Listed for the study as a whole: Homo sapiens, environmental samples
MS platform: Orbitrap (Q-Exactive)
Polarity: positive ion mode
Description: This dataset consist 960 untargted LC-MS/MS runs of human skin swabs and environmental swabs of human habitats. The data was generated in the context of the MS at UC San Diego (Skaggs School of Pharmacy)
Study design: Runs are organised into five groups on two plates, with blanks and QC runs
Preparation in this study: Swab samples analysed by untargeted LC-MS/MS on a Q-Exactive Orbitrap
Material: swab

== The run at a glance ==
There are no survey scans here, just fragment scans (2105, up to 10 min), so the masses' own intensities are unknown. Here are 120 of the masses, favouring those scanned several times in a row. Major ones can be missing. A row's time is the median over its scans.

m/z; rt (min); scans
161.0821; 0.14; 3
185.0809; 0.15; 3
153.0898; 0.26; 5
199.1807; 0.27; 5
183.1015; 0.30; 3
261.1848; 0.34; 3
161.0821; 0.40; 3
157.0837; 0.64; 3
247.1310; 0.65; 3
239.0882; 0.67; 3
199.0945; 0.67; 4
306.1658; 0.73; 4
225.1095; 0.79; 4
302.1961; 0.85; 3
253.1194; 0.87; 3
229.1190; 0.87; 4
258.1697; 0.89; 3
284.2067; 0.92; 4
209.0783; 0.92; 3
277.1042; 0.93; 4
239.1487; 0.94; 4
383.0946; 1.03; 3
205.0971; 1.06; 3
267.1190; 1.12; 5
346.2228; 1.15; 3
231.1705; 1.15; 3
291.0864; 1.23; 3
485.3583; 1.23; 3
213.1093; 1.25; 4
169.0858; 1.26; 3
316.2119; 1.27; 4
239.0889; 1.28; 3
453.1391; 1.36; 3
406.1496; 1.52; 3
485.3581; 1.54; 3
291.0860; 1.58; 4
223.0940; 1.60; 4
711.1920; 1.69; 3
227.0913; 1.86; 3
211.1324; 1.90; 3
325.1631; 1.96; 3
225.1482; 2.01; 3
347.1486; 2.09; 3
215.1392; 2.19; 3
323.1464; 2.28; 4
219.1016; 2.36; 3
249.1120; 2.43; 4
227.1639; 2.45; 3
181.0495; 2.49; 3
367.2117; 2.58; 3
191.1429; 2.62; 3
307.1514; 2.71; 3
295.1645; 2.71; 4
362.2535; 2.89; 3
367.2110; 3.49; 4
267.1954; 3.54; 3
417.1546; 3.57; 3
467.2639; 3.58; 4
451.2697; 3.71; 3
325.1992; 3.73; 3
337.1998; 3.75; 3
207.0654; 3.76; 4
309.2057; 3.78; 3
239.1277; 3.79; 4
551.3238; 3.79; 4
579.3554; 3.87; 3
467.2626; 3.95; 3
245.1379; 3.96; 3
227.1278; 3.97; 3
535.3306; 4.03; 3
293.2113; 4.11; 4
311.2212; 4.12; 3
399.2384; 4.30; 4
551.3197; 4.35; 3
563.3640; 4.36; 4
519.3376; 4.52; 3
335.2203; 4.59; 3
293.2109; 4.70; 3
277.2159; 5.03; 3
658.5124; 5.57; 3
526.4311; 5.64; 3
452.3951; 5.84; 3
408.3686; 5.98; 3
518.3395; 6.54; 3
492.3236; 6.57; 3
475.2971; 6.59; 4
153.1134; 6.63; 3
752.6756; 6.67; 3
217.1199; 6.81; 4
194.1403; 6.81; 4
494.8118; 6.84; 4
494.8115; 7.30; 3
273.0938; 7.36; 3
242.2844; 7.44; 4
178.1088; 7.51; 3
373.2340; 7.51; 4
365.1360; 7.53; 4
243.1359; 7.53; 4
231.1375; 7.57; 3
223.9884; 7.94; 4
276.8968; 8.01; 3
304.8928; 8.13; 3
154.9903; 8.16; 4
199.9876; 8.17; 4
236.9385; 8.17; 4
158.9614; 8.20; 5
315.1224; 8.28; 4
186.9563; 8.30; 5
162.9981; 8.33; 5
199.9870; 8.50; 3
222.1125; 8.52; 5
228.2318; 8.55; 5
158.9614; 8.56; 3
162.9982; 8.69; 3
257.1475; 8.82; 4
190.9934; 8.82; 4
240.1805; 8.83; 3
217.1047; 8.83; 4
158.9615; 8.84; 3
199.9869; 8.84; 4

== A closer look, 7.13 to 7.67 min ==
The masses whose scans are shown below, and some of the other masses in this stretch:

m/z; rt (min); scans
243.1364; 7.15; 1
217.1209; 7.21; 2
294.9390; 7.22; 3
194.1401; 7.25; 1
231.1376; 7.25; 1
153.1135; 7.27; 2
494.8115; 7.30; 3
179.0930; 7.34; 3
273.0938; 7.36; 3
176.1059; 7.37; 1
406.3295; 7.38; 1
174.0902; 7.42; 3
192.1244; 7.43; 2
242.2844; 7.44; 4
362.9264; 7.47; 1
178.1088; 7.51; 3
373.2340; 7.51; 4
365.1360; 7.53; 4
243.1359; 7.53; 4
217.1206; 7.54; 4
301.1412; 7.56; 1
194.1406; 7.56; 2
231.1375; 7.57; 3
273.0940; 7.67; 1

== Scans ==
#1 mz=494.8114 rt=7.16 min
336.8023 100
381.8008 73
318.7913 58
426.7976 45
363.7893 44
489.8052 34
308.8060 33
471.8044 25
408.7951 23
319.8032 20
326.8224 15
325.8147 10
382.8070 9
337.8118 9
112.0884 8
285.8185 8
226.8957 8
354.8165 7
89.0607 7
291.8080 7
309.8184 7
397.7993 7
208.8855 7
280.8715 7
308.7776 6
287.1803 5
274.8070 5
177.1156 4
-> Likely inorganic or metal-containing ion. (p = 0.80)

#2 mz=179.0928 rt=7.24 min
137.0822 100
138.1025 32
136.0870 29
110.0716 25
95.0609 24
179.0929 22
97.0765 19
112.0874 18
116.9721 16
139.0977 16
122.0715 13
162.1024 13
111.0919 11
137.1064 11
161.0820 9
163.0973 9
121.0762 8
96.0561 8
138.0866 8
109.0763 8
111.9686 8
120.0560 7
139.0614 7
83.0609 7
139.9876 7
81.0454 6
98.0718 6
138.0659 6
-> Tentative composition C8H11N4O+. (p = 0.88).
Peaks: 81.0454 = C4H5N2+ (C4H6N2O lost); 83.0609 = C4H7N2+ (C4H4N2O lost); 95.0609 = C5H7N2+ (C3H4N2O lost); 96.0561 = C4H6N3+ (C4H5NO lost); 97.0765 = C5H9N2+ (C3H2N2O lost); 98.0718 = C4H8N3+ (C4H3NO lost); 109.0763 = C6H9N2+ (C2H2N2O lost); 110.0716 = C5H8N3+ (C3H3NO lost); 111.0919 = C6H11N2+ (C2N2O lost); 112.0874 = C5H10N3+ (C3HNO lost); 120.0560 = C6H6N3+ (C2H5NO lost); 121.0762 = C7H9N2+ (CH2N2O lost); 122.0715 = C6H8N3+ (C2H3NO lost); 136.0870 = C7H10N3+ (HNCO lost); 137.0822 = C6H9N4+ (C2H2O lost); 138.0659 = C6H8N3O+ (C2H3N lost); 139.0614 = C5H7N4O+ (C3H4 lost); 161.0820 = C8H9N4+ (H2O lost); 179.0929 = precursor

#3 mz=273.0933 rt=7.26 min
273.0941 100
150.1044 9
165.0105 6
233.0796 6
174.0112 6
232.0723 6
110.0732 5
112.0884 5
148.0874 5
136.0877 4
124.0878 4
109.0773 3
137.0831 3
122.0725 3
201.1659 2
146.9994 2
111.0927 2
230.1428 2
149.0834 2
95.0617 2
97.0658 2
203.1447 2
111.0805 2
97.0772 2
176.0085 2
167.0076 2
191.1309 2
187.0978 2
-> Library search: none. Formula: undetermined. Fragments with one fitting formula: 111.0805 C7H11O+.

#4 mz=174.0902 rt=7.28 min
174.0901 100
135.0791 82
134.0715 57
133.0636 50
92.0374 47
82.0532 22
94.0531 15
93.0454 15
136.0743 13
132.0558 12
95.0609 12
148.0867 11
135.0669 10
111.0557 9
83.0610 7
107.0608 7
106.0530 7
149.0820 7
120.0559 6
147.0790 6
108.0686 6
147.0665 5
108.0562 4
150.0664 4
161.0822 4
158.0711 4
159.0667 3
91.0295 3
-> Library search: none. Formula: undetermined. Fragments with one fitting formula: 147.0665 C7H7N4+, 134.0715 C7H8N3+, 132.0558 C7H6N3+, 120.0559 C6H6N3+, 107.0608 C6H7N2+.

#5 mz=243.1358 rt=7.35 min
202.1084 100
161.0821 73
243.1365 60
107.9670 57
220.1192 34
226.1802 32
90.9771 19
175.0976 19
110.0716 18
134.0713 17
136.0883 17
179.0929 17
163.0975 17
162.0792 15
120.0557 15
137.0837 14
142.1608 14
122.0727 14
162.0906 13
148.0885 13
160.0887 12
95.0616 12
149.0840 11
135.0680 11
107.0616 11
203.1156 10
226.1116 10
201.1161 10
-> The ion is C12H15N6+. This ion alone may not settle the call.

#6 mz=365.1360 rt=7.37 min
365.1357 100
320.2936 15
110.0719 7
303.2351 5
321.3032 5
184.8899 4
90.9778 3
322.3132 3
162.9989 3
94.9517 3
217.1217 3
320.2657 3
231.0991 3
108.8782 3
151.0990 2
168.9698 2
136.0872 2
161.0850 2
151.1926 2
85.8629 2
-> Tentative composition C20H22NaO5+. This scan alone may not settle the call.

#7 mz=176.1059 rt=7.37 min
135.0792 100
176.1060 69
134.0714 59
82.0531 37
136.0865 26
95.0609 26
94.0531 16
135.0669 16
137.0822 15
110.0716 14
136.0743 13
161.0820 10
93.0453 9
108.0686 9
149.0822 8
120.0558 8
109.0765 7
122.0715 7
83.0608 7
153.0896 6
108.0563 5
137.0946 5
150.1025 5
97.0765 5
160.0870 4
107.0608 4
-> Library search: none. Formula: undetermined. Fragments with one fitting formula: 149.0822 C7H9N4+, 137.0822 C6H9N4+, 136.0865 C7H10N3+, 134.0714 C7H8N3+, 122.0715 C6H8N3+, 120.0558 C6H6N3+, 110.0716 C5H8N3+, 109.0765 C6H9N2+.

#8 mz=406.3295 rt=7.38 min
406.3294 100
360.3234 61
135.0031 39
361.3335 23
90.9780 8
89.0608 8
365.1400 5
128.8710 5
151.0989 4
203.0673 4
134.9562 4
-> Likely formula C23H45NO3 ([M+Na]+, ion C23H45NNaO3+). This scan alone may not settle the call. (p = 0.71).
Peaks: 360.3234 = C22H43NNaO+ (CH2O2 lost); 406.3294 = precursor
Structure candidates for C23H45NO3 [M+Na]+, most likely first: 0.26 Serinolamide A, CCCCCCCCCCCCCC=CCCC(=O)N(C)C(CO)COC; 0.03 11-(dodecanoylamino)undecanoic acid, CCCCCCCCCCCC(=O)NCCCCCCCCCCC(=O)O; 0.71 not listed

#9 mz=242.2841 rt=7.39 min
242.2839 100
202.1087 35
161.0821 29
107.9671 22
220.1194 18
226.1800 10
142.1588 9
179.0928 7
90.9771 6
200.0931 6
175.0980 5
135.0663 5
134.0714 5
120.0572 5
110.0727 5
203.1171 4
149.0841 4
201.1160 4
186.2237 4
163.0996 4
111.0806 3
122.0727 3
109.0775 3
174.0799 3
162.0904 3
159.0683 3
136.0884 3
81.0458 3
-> Tentative composition C16H36N+. Much of the strong signal is not assigned to this ion.

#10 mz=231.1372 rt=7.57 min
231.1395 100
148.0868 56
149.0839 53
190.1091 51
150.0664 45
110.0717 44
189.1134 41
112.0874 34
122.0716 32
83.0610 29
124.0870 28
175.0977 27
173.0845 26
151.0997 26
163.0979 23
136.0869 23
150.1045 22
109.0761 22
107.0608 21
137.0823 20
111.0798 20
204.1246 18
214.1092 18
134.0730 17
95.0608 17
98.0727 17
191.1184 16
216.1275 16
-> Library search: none. Formula: undetermined. Fragments with one fitting formula: 163.0979 C8H11N4+, 137.0823 C6H9N4+, 124.0870 C6H10N3+, 122.0716 C6H8N3+, 110.0717 C5H8N3+, 109.0761 C6H9N2+, 95.0608 C5H7N2+, 83.0610 C4H7N2+.

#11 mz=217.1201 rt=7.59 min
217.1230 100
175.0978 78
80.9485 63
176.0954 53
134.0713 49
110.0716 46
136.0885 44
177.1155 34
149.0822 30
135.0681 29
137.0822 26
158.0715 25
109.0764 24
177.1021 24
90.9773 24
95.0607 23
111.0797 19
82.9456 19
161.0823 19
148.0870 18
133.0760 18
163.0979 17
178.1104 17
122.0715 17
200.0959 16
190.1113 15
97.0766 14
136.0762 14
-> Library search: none. Formula: undetermined. Fragments with one fitting formula: 163.0979 C8H11N4+, 161.0823 C8H9N4+, 158.0715 C9H8N3+, 149.0822 C7H9N4+, 148.0870 C8H10N3+, 137.0822 C6H9N4+, 134.0713 C7H8N3+, 122.0715 C6H8N3+, 110.0716 C5H8N3+, 109.0764 C6H9N2+, 97.0766 C5H9N2+, 95.0607 C5H7N2+.

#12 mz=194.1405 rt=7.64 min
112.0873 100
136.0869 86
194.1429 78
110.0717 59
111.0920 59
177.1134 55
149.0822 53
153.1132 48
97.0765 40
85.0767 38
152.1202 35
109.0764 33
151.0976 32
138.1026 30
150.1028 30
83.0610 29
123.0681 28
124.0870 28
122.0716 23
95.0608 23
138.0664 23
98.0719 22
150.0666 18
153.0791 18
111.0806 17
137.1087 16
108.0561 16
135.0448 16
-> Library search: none. Candidate ion formulas, none certain: C9H16N5+ 0.75. If C9H16N5+: fragment formulas: 153.1132 C7H13N4+, 151.0976 C7H11N4+, 150.1028 C8H12N3+, 149.0822 C7H9N4+, 138.1026 C7H12N3+, 136.0869 C7H10N3+, 124.0870 C6H10N3+, 122.0716 C6H8N3+, 112.0873 C5H10N3+, 111.0920 C6H11N2+, 110.0717 C5H8N3+, 109.0764 C6H9N2+, 108.0561 C5H6N3+, 98.0719 C4H8N3+, 97.0765 C5H9N2+, 95.0608 C5H7N2+, 85.0767 C4H9N2+, 83.0610 C4H7N2+. Mass differences fit NH3 to 177.1134, C2H7N to 149.0822.

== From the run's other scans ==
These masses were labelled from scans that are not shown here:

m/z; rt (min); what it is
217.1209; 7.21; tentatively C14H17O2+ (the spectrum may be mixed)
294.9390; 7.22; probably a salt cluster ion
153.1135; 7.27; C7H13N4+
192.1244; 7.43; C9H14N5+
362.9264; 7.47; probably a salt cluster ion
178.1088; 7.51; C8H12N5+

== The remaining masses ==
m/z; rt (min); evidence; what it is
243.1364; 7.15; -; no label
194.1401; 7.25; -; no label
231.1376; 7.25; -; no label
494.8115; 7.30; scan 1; probably an inorganic or metal-containing ion
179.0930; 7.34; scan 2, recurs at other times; tentatively C8H11N4O+ (perhaps background, or a peak's tail)
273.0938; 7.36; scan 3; no label
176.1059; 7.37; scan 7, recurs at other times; no label (perhaps background, or a peak's tail)
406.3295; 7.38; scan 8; probably C23H45NO3 [M+Na]+
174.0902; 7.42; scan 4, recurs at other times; no label (perhaps background, or a peak's tail)
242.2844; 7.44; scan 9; tentatively C16H36N+ (the spectrum may be mixed)
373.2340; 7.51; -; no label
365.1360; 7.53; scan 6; tentatively C20H22NaO5+
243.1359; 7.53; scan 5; probably C12H15N6+
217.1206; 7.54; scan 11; no label
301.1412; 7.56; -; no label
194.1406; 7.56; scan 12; no label
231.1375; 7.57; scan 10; no label
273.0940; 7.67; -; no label